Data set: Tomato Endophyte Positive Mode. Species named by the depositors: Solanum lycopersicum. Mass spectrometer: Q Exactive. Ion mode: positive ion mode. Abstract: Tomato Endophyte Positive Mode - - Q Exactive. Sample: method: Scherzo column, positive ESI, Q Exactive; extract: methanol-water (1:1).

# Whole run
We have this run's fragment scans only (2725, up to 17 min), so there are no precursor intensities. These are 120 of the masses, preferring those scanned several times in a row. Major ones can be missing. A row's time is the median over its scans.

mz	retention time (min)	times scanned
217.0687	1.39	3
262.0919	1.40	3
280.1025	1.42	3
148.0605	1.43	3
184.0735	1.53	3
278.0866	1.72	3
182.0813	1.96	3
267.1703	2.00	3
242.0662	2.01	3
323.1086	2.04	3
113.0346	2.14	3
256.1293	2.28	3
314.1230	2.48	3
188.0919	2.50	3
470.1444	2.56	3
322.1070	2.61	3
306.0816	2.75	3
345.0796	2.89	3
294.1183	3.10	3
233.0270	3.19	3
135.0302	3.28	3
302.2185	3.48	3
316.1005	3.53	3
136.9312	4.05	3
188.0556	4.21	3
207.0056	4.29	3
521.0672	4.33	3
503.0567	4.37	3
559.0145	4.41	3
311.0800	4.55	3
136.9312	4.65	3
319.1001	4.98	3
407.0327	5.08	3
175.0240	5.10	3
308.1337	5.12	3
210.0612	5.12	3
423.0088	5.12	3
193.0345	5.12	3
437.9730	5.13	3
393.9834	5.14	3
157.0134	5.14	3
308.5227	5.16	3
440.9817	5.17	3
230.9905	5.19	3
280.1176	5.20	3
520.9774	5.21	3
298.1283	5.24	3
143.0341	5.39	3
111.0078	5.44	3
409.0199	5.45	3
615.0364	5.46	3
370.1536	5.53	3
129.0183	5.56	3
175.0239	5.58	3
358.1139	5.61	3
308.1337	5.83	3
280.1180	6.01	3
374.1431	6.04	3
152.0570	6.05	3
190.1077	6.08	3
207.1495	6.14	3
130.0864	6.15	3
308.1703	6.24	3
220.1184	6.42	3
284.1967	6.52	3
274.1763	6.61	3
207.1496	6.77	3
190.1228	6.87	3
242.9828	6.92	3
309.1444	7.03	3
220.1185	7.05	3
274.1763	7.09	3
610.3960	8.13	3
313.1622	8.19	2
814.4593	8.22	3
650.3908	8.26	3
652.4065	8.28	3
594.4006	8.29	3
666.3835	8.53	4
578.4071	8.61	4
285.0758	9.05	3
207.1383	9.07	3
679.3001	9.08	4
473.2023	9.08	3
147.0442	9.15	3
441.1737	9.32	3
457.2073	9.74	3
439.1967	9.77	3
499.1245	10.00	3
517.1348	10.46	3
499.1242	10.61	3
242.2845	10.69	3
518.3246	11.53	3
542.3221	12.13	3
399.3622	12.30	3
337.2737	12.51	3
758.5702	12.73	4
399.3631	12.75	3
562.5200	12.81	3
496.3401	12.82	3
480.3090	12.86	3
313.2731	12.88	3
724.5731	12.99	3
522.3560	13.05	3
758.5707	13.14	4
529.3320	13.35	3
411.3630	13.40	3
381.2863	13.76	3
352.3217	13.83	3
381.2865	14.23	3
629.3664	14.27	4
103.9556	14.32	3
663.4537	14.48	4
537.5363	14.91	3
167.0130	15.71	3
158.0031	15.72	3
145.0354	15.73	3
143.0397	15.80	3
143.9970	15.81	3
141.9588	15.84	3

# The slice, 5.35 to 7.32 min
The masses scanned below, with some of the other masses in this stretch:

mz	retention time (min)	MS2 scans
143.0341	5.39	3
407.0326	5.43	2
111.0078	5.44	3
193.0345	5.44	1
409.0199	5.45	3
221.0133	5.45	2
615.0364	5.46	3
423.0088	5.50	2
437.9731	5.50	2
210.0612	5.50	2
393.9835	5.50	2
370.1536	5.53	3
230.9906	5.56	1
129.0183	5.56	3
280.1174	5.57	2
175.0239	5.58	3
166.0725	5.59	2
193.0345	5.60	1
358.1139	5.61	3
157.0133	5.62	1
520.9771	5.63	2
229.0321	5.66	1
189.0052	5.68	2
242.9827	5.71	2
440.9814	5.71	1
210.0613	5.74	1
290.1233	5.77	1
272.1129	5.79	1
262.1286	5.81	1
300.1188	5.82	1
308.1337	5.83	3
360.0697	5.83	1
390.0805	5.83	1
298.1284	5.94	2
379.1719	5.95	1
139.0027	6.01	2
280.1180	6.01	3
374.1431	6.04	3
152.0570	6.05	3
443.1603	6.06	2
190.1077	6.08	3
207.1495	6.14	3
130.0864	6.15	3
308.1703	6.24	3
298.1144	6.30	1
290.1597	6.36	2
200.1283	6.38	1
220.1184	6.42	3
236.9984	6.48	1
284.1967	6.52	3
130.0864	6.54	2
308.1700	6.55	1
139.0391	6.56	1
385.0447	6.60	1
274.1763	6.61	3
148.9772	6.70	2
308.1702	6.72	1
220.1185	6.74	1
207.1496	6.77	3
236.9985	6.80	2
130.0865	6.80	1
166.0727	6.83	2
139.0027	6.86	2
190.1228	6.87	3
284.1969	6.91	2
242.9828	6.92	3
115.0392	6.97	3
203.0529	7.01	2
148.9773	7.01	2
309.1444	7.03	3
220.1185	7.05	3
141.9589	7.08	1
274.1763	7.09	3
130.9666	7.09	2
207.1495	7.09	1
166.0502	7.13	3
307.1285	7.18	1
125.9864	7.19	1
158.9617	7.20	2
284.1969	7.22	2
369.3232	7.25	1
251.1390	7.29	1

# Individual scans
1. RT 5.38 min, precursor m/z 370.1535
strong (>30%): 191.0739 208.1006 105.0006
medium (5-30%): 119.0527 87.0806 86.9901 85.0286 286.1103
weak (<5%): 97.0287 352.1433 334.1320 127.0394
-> C14H28NO8S+; most likely C14H27NO8S as [M+H]+. No structure assigned.
Assigned peaks:
- 286.1103 = C13H20NO4S+
- 208.1006 = C8H18NO3S+
- 191.0739 = C8H15O3S+
- 119.0527 = C5H11OS+
- 105.0006 = C3H5O2S+
- 97.0287 = C5H5O2+
- 87.0806 = C5H11O+
- 86.9901 = C3H3OS+
- 85.0286 = C4H5O2+

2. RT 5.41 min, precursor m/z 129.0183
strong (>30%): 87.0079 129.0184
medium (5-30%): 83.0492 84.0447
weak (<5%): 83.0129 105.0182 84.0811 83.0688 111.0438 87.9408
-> Tentative composition C5H5O4+.
Ranked candidates for C5H4O4 [M+H]+:
- 2-methylidene-1,3-dioxane-4,6-dione, C=C1OC(=O)CC(=O)O1 0.11
- 1,4-dioxepine-5,7-dione, O=C1CC(=O)OC=CO1 0.08
- 1,5-dioxaspiro[3.3]heptane-2,6-dione, O=C1CC2(CC(=O)O2)O1 0.05
- O=C1C=C(O)OC(=O)C1 (in silico) 0.05
- 4,5-dihydroxypyran-2-one, O=c1cc(O)c(O)co1 0.05
- something else 0.66
Assigned peaks:
- 129.0184 = precursor
- 87.0079 = C3H3O3+ (loss of C2H2O)
- 83.0129 = C4H3O2+ (loss of CH2O2)

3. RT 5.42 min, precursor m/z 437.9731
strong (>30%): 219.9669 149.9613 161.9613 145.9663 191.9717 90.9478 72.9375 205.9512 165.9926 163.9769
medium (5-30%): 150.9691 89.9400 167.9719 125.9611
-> Reads as inorganic or metal-containing ion.

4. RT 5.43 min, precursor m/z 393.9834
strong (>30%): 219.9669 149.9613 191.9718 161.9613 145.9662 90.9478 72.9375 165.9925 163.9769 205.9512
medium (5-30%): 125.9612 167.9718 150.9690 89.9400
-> Reads as inorganic or metal-containing ion.

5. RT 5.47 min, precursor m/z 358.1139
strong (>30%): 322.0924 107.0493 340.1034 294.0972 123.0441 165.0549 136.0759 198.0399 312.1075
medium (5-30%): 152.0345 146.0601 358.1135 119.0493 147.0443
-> C15H20NO9+; most likely C15H19NO9 as [M+H]+. No structure assigned.
Ranked candidates for C15H19NO9 [M+H]+:
- O=C(O)C(Cc1ccc(O)cc1)NC(=O)C1OC(O)C(O)C(O)C1O (in silico) 0.17
- something else 0.83
Assigned peaks:
- 358.1135 = precursor
- 340.1034 = C15H18NO8+ (loss of H2O)
- 322.0924 = C15H16NO7+ (loss of 2 H2O)
- 312.1075 = C14H18NO7+ (loss of CH2O2)
- 294.0972 = C14H16NO6+ (loss of CH2O2 + H2O)
- 198.0399 = C8H8NO5+
- 165.0549 = C9H9O3+
- 152.0345 = C7H6NO3+
- 147.0443 = C9H7O2+
- 146.0601 = C9H8NO+
- 136.0759 = C8H10NO+
- 123.0441 = C7H7O2+
- 119.0493 = C8H7O+
- 107.0493 = C7H7O+

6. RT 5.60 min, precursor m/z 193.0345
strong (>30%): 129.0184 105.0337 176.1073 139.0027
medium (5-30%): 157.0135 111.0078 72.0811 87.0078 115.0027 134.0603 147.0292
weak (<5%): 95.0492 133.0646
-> Likely Citric acid, O=C(O)CC(O)(CC(=O)O)C(=O)O (C6H8O7, [M+H]+).
Ranked candidates for C6H8O7 [M+H]+:
- Citric acid, O=C(O)CC(O)(CC(=O)O)C(=O)O 0.87
- something else 0.13
Assigned peaks:
- 157.0135 = C6H5O5+ (loss of 2 H2O)
- 147.0292 = C5H7O5+ (loss of CH2O2)
- 129.0184 = C5H5O4+ (loss of CH2O2 + H2O)
- 115.0027 = C4H3O4+ (loss of C2H6O3)
- 111.0078 = C5H3O3+
- 87.0078 = C3H3O3+

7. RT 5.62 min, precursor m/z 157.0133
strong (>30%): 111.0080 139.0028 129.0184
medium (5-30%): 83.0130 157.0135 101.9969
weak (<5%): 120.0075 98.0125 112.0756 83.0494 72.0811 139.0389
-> Comes out with scan 6, and together they fit one molecule, C6H8O7, as [M+H]+ there and [M+H-2H2O]+ here. That would make the ion C6H5O5+.
Assigned peaks:
- 157.0135 = precursor
- 129.0184 = C5H5O4+ (loss of CO)
- 111.0080 = C5H3O3+ (loss of CH2O2)
- 83.0130 = C4H3O2+ (loss of C2H2O3)

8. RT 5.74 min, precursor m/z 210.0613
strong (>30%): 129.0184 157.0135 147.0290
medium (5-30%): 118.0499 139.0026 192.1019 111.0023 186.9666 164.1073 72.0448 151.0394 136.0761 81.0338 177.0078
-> Composition C6H12NO7+; not identified further.
Assigned peaks:
- 157.0135 = C6H5O5+ (loss of 2 H2O + NH3)
- 147.0290 = C5H7O5+ (loss of CH5NO2)
- 129.0184 = C5H5O4+
- 81.0338 = C5H5O+

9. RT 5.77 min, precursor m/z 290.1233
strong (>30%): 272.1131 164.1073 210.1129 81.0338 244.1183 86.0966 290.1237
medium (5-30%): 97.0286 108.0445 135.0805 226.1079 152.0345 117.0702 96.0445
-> Tentative composition C12H20NO7+.
Assigned peaks:
- 290.1237 = precursor
- 272.1131 = C12H18NO6+ (loss of H2O)
- 244.1183 = C11H18NO5+ (loss of CH2O2)
- 226.1079 = C11H16NO4+ (loss of CH2O2 + H2O)
- 210.1129 = C11H16NO3+ (loss of CH4O4)
- 164.1073 = C10H14NO+
- 152.0345 = C7H6NO3+
- 135.0805 = C9H11O+
- 117.0702 = C9H9+
- 108.0445 = C6H6NO+
- 97.0286 = C5H5O2+
- 96.0445 = C5H6NO+
- 86.0966 = C5H12N+
- 81.0338 = C5H5O+

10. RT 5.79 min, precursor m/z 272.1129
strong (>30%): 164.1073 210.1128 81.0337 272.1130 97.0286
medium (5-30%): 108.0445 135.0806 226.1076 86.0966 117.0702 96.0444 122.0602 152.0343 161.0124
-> Composition C12H18NO6+; not identified further.
Assigned peaks:
- 272.1130 = precursor
- 226.1076 = C11H16NO4+ (loss of CH2O2)
- 210.1128 = C11H16NO3+ (loss of CH2O3)
- 164.1073 = C10H14NO+
- 152.0343 = C7H6NO3+
- 135.0806 = C9H11O+
- 122.0602 = C7H8NO+
- 117.0702 = C9H9+
- 108.0445 = C6H6NO+
- 97.0286 = C5H5O2+
- 96.0444 = C5H6NO+
- 86.0966 = C5H12N+
- 81.0337 = C5H5O+

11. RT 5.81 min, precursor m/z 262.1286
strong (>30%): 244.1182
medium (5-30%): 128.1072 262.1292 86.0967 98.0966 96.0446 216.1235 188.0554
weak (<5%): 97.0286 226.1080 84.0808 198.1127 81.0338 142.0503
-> Composition C11H20NO6+; not identified further.
Assigned peaks:
- 262.1292 = precursor
- 244.1182 = C11H18NO5+ (loss of H2O)
- 216.1235 = C10H18NO4+ (loss of CH2O2)
- 188.0554 = C7H10NO5+ (loss of C4H10O)
- 128.1072 = C7H14NO+
- 98.0966 = C6H12N+
- 96.0446 = C5H6NO+
- 86.0967 = C5H12N+

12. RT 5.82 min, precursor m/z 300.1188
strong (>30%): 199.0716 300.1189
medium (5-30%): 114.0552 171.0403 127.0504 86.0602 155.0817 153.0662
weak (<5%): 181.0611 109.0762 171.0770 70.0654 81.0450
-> C12H18N3O6+; most likely C12H17N3O6 as [M+H]+. No structure assigned. Likely class: Carboxylic acids and derivatives.
Assigned peaks:
- 300.1189 = precursor
- 199.0716 = C8H11N2O4+
- 171.0403 = C6H7N2O4+
- 155.0817 = C7H11N2O2+
- 153.0662 = C7H9N2O2+
- 127.0504 = C5H7N2O2+
- 114.0552 = C5H8NO2+
- 86.0602 = C4H8NO+

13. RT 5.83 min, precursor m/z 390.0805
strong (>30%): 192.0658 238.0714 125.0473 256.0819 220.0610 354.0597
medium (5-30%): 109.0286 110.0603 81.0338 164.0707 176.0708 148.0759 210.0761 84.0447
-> C11H21NO12P+; most likely C11H20NO12P as [M+H]+. No structure assigned.
Ranked candidates for C11H20NO12P [M+H]+:
- O=C(O)CCC(NCC(=O)C(O)C(O)C(O)COP(=O)(O)O)C(=O)O (in silico) 0.12
- something else 0.88
Assigned peaks:
- 354.0597 = C11H17NO10P+ (loss of 2 H2O)
- 210.0761 = C10H12NO4+
- 192.0658 = C10H10NO3+
- 176.0708 = C10H10NO2+
- 164.0707 = C9H10NO2+
- 148.0759 = C9H10NO+
- 125.0473 = C6H7NO2+•
- 110.0603 = C6H8NO+
- 109.0286 = C6H5O2+
- 84.0447 = C4H6NO+
- 81.0338 = C5H5O+

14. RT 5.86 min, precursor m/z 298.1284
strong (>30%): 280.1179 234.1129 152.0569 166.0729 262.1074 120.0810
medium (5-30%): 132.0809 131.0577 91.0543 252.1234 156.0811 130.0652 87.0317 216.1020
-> C14H20NO6+; most likely C14H19NO6 as [M+H]+. No structure assigned. Likely class: Carboxylic acids and derivatives.
Ranked candidates for C14H19NO6 [M+H]+:
- O=C(O)C(Cc1ccccc1)NCC(=O)C(O)C(O)CO 0.17
- O=C(O)C(Cc1ccccc1)NCC1(O)OCC(O)C1O 0.14
- something else 0.69
Assigned peaks:
- 280.1179 = C14H18NO5+ (loss of H2O)
- 262.1074 = C14H16NO4+ (loss of 2 H2O)
- 252.1234 = C13H18NO4+ (loss of CH2O2)
- 234.1129 = C13H16NO3+ (loss of CH2O2 + H2O)
- 216.1020 = C13H14NO2+
- 156.0811 = C11H10N+
- 132.0809 = C9H10N+
- 130.0652 = C9H8N+
- 120.0810 = C8H10N+
- 91.0543 = C7H7+

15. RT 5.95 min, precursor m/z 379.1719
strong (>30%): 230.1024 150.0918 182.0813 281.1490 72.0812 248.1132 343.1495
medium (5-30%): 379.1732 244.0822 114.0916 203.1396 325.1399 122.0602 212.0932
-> Neutral losses: 3 H2O to 325.1399, C6H8O6 to 203.1396. Ranked ion formulas (unconfirmed): C15H27N2O9+ 0.78. The first would be C15H26N2O9 as [M+H]+. Under C15H27N2O9+: assigned product ions: 343.1495 C15H23N2O7+, 325.1399 C15H21N2O6+, 281.1490 C14H21N2O4+, 248.1132 C10H18NO6+, 244.0822 C10H14NO6+, 230.1024 C10H16NO5+, 203.1396 C9H19N2O3+, 182.0813 C9H12NO3+, 150.0918 C9H12NO+, 122.0602 C7H8NO+, 114.0916 C6H12NO+, 72.0812 C4H10N+. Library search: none.

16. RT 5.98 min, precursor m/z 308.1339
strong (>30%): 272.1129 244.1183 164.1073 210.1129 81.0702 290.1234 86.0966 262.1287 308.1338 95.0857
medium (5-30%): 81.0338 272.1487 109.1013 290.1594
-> Tentative composition C12H22NO8+.
Assigned peaks:
- 308.1338 = precursor
- 290.1234 = C12H20NO7+ (loss of H2O)
- 272.1129 = C12H18NO6+ (loss of 2 H2O)
- 262.1287 = C11H20NO6+ (loss of CH2O2)
- 244.1183 = C11H18NO5+ (loss of CH2O2 + H2O)
- 210.1129 = C11H16NO3+
- 164.1073 = C10H14NO+
- 109.1013 = C8H13+
- 95.0857 = C7H11+
- 86.0966 = C5H12N+
- 81.0702 = C6H9+
- 81.0338 = C5H5O+

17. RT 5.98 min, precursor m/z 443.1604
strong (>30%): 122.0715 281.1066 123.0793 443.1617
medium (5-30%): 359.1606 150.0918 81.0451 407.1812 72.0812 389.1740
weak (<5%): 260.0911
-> Tentative composition C18H27N4O7S+.
Ranked candidates for C18H26N4O7S [M+H]+:
- Cc1ncc(Cn2c(C)c(CCOC3OC(CO)C(O)C(O)C3O)sc2=O)c(N)n1 (in silico) 0.17
- something else 0.83
Assigned peaks:
- 443.1617 = precursor
- 281.1066 = C12H17N4O2S+
- 150.0918 = C9H12NO+
- 123.0793 = C6H9N3+•
- 122.0715 = C6H8N3+
- 81.0451 = C4H5N2+
- 72.0812 = C4H10N+

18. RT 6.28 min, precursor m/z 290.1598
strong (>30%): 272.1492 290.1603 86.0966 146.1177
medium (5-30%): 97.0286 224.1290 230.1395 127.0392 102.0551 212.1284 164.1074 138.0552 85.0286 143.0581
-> Tentative composition C13H24NO6+.
Assigned peaks:
- 290.1603 = precursor
- 272.1492 = C13H22NO5+ (loss of H2O)
- 230.1395 = C11H20NO4+ (loss of C2H4O2)
- 224.1290 = C12H18NO3+
- 212.1284 = C11H18NO3+ (loss of C2H6O3)
- 164.1074 = C10H14NO+
- 146.1177 = C7H16NO2+
- 138.0552 = C7H8NO2+
- 127.0392 = C6H7O3+
- 102.0551 = C4H8NO2+
- 97.0286 = C5H5O2+
- 86.0966 = C5H12N+
- 85.0286 = C4H5O2+

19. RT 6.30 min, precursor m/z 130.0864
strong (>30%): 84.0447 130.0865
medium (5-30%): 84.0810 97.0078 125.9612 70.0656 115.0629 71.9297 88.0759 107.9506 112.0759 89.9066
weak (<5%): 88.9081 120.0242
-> Composition C6H12NO2+; not identified further.
Assigned peaks:
- 130.0865 = precursor
- 112.0759 = C6H10NO+ (loss of H2O)
- 88.0759 = C4H10NO+ (loss of C2H2O)
- 84.0810 = C5H10N+ (loss of CH2O2)
- 84.0447 = C4H6NO+ (loss of C2H6O)
- 70.0656 = C4H8N+ (loss of C2H4O2)

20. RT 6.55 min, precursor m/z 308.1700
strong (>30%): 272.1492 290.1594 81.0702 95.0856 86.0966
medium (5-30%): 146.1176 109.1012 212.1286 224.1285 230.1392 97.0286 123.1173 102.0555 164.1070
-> C13H26NO7+; most likely C13H25NO7 as [M+H]+. No structure assigned.
Assigned peaks:
- 290.1594 = C13H24NO6+ (loss of H2O)
- 272.1492 = C13H22NO5+ (loss of 2 H2O)
- 230.1392 = C11H20NO4+ (loss of C2H6O3)
- 224.1285 = C12H18NO3+
- 212.1286 = C11H18NO3+
- 164.1070 = C10H14NO+
- 146.1176 = C7H16NO2+
- 123.1173 = C9H15+
- 109.1012 = C8H13+
- 102.0555 = C4H8NO2+
- 97.0286 = C5H5O2+
- 95.0856 = C7H11+
- 86.0966 = C5H12N+
- 81.0702 = C6H9+

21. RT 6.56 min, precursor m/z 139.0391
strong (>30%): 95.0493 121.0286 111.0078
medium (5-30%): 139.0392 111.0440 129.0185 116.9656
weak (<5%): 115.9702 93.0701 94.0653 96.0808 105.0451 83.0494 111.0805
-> C7H7O3+; most likely C7H6O3 as [M+H]+. No structure assigned.
Ranked candidates:
- 4-Hydroxybenzoic acid, O=C(O)c1ccc(O)cc1 as [M+H]+ 0.15
- 3-hydroxybenzoic acid, O=C(O)c1cccc(O)c1 as [M+H]+ 0.12
- 4,5-dihydroxycyclohexa-1,3-diene-1-carboxylic acid, O=C(O)C1=CC=C(O)C(O)C1 as [M+H-H2O]+ 0.03
- something else 0.70
Assigned peaks:
- 139.0392 = precursor
- 121.0286 = C7H5O2+ (loss of H2O)
- 111.0440 = C6H7O2+ (loss of CO)
- 111.0078 = C5H3O3+ (loss of C2H4)
- 95.0493 = C6H7O+ (loss of CO2)

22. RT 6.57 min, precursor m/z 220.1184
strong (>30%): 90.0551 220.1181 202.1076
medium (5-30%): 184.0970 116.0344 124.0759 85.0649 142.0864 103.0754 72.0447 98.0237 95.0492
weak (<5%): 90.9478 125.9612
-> Neutral formula C9H17NO5 ([M+H]+); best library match pantothenic acid, SMILES CC(C)(CO)C(O)C(=O)NCCC(=O)O.
Assigned peaks:
- 220.1181 = precursor
- 202.1076 = C9H16NO4+ (loss of H2O)
- 184.0970 = C9H14NO3+ (loss of 2 H2O)
- 142.0864 = C7H12NO2+ (loss of C2H6O3)
- 124.0759 = C7H10NO+
- 116.0344 = C4H6NO3+
- 103.0754 = C5H11O2+
- 98.0237 = C4H4NO2+
- 95.0492 = C6H7O+
- 90.0551 = C3H8NO2+
- 85.0649 = C5H9O+
- 72.0447 = C3H6NO+

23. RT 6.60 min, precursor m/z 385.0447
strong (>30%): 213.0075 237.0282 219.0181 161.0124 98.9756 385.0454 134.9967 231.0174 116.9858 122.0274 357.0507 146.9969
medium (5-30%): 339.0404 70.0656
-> Reads as metal adduct ion.

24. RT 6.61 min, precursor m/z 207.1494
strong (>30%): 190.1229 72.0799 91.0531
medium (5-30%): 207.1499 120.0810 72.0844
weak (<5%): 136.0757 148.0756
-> Composition C12H19N2O+; not identified further. Another ion of the same compound would help confirm this.
Assigned peaks:
- 207.1499 = precursor
- 190.1229 = C12H16NO+ (loss of NH3)
- 120.0810 = C8H10N+ (loss of C4H9NO)
- 72.0799 = C4H10N+

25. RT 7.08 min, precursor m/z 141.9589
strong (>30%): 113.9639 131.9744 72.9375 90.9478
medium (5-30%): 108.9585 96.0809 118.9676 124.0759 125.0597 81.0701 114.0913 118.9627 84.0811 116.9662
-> Reads as inorganic or metal-containing ion.

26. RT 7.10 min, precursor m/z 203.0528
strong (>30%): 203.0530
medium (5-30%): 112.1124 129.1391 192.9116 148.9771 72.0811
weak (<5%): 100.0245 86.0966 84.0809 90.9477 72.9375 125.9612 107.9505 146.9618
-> No formula scored well. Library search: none.

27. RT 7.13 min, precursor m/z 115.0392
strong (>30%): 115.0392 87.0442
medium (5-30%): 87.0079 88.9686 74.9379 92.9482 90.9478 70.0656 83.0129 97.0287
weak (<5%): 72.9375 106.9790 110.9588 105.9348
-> C5H7O3+; most likely C5H6O3 as [M+H]+. No structure assigned.
Ranked candidates for C5H6O3 [M+H]+:
- 4-hydroxy-2,3-dihydropyran-6-one, O=C1C=C(O)CCO1 0.12
- 2,3-dihydro-1,4-dioxepin-5-one, O=C1C=COCCO1 0.06
- CC1=C(O)C(=O)CO1 0.05
- something else 0.77
Assigned peaks:
- 115.0392 = precursor
- 97.0287 = C5H5O2+ (loss of H2O)
- 87.0442 = C4H7O2+ (loss of CO)
- 87.0079 = C3H3O3+ (loss of C2H4)
- 83.0129 = C4H3O2+ (loss of CH4O)

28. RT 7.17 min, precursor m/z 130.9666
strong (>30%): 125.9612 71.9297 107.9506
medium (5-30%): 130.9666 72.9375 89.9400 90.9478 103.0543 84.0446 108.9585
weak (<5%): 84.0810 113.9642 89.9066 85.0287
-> Reads as inorganic or metal-containing ion.

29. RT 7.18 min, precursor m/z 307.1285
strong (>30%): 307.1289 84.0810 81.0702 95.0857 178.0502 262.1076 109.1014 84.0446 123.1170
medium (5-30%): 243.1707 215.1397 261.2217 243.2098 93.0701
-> Neutral losses: CH3NO to 262.1076. Ranked ion formulas (unconfirmed): C15H19N2O5+ 0.79. The first would be C15H18N2O5 as [M+H]+. Under C15H19N2O5+: assigned ions: 262.1076 C14H16NO4+, 178.0502 C9H8NO3+, 123.1170 C9H15+, 109.1014 C8H13+, 95.0857 C7H11+, 93.0701 C7H9+, 84.0810 C5H10N+, 84.0446 C4H6NO+, 81.0702 C6H9+. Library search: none.

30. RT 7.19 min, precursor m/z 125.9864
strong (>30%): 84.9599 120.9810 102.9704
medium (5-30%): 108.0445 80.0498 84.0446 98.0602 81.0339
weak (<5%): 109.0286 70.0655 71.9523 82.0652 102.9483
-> Reads as calcium adduct ion (CaC3H4NO2+).

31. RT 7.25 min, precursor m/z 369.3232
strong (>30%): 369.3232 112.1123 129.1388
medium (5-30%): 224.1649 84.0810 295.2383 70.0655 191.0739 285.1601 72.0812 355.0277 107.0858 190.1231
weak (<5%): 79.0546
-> C20H41N4O2+; most likely C20H40N4O2 as [M+H]+. No structure assigned.
Assigned peaks:
- 369.3232 = precursor
- 295.2383 = C17H31N2O2+ (loss of C3H10N2)
- 224.1649 = C13H22NO2+
- 190.1231 = C12H16NO+
- 129.1388 = C7H17N2+
- 112.1123 = C7H14N+
- 107.0858 = C8H11+
- 84.0810 = C5H10N+
- 79.0546 = C6H7+
- 72.0812 = C4H10N+
- 70.0655 = C4H8N+

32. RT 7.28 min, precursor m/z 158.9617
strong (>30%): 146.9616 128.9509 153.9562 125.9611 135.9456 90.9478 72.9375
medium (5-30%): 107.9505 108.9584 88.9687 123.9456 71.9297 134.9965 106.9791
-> Reads as salt cluster ion.

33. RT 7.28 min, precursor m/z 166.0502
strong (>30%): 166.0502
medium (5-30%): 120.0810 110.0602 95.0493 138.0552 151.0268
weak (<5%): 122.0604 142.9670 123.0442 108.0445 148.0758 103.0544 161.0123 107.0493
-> C8H8NO3+; most likely C8H7NO3 as [M+H]+. No structure assigned.
Ranked candidates for C8H7NO3 [M+H]+:
- Coixol, COc1ccc2nc(O)oc2c1 0.45
- 5-methoxy-3H-1,3-benzoxazol-2-one, COc1ccc2oc(=O)[nH]c2c1 0.11
- something else 0.44
Assigned peaks:
- 166.0502 = precursor
- 151.0268 = C7H5NO3+•
- 138.0552 = C7H8NO2+ (loss of CO)
- 123.0442 = C7H7O2+ (loss of HNCO)
- 122.0604 = C7H8NO+ (loss of CO2)
- 110.0602 = C6H8NO+ (loss of C2O2)
- 108.0445 = C6H6NO+ (loss of C2H2O2)
- 95.0493 = C6H7O+ (loss of C2HNO2)

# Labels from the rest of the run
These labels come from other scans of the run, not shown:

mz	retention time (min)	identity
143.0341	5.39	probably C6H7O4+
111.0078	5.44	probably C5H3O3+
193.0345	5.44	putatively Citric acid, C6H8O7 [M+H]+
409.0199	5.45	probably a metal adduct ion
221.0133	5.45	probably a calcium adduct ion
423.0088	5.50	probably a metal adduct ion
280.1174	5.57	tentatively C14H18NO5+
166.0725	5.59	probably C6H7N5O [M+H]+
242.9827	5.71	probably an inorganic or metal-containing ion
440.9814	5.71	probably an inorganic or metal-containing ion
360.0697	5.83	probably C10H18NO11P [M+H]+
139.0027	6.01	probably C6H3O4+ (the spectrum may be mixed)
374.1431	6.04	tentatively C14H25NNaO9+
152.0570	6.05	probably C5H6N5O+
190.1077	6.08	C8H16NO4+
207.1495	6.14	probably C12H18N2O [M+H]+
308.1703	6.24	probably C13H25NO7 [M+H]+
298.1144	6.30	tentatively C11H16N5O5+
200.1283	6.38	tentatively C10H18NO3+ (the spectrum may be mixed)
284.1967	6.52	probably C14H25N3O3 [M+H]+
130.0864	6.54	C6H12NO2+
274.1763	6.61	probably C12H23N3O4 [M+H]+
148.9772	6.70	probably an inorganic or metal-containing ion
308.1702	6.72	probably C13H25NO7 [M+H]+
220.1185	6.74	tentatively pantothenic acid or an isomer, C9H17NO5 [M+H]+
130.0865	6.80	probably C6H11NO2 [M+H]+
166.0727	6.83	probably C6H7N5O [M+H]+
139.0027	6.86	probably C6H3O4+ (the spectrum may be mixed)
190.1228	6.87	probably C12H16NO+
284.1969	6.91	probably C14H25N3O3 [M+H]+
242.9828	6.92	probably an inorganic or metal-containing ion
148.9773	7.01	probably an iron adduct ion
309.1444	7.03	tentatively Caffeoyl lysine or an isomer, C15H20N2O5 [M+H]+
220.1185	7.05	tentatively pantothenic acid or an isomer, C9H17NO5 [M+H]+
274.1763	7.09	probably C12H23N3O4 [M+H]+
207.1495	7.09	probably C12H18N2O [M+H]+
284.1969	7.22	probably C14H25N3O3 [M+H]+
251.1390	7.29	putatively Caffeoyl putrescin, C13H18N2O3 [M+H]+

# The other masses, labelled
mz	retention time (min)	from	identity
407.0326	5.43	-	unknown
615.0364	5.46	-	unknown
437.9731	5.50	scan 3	probably an inorganic or metal-containing ion
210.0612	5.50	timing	probably [M+NH4]+ of the molecule that gives 193.0345 (putatively Citric acid)
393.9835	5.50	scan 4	probably an inorganic or metal-containing ion
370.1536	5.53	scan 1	probably C14H27NO8S [M+H]+
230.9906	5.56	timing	probably [M+K]+ of the molecule that gives 193.0345 (likely Citric acid)
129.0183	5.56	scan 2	tentatively C5H5O4+
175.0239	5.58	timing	probably [M+H-H2O]+ of the molecule that gives 193.0345 (likely Citric acid)
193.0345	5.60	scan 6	likely Citric acid, C6H8O7 [M+H]+
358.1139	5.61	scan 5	probably C15H19NO9 [M+H]+
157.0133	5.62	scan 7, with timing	probably [M+H-2H2O]+ of the molecule that gives 193.0345 (likely Citric acid)
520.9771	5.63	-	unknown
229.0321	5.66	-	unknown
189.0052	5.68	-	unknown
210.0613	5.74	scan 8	C6H12NO7+
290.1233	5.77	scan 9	tentatively C12H20NO7+
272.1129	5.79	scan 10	C12H18NO6+
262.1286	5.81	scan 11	C11H20NO6+
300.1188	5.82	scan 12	probably C12H17N3O6 [M+H]+
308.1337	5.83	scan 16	tentatively C12H22NO8+
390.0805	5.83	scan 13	probably C11H20NO12P [M+H]+
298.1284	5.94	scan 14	probably C14H19NO6 [M+H]+
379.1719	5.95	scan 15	unknown
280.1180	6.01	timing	probably [M+H-H2O]+ of the molecule that gives 298.1284 (C14H19NO6)
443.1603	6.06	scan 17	tentatively C18H27N4O7S+
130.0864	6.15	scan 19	C6H12NO2+
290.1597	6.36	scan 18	tentatively C13H24NO6+
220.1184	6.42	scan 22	putatively pantothenic acid, C9H17NO5 [M+H]+
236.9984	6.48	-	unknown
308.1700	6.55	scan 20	probably C13H25NO7 [M+H]+
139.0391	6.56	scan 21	probably C7H6O3 [M+H]+
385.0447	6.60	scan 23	probably a metal adduct ion
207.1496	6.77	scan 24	probably C12H19N2O+
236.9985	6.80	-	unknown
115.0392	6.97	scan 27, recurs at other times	probably C5H6O3 [M+H]+ (perhaps background, or a peak's tail)
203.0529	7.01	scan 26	unknown
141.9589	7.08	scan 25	probably an inorganic or metal-containing ion
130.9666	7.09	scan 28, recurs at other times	probably an inorganic or metal-containing ion (perhaps background, or a peak's tail)
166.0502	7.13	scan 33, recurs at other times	probably C8H7NO3 [M+H]+ (perhaps background, or a peak's tail)
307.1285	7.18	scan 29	unknown
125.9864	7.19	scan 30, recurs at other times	probably a calcium adduct ion (perhaps background, or a peak's tail)
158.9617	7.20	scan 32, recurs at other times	probably a salt cluster ion (perhaps background, or a peak's tail)
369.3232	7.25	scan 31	probably C20H40N4O2 [M+H]+

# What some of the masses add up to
- At 5.44 min, 2 masses probably come from one molecule, putatively Citric acid (C6H8O7): 193.0345 [M+H]+ and 210.0612 [M+NH4]+.
- At 5.60 min, 4 masses probably come from one molecule, likely Citric acid (C6H8O7): 193.0345 [M+H]+, 230.9906 [M+K]+, 175.0239 [M+H-H2O]+ and 157.0133 [M+H-2H2O]+.
- At 5.94 min, 2 masses probably come from one molecule, C14H19NO6: 298.1284 [M+H]+ and 280.1180 [M+H-H2O]+.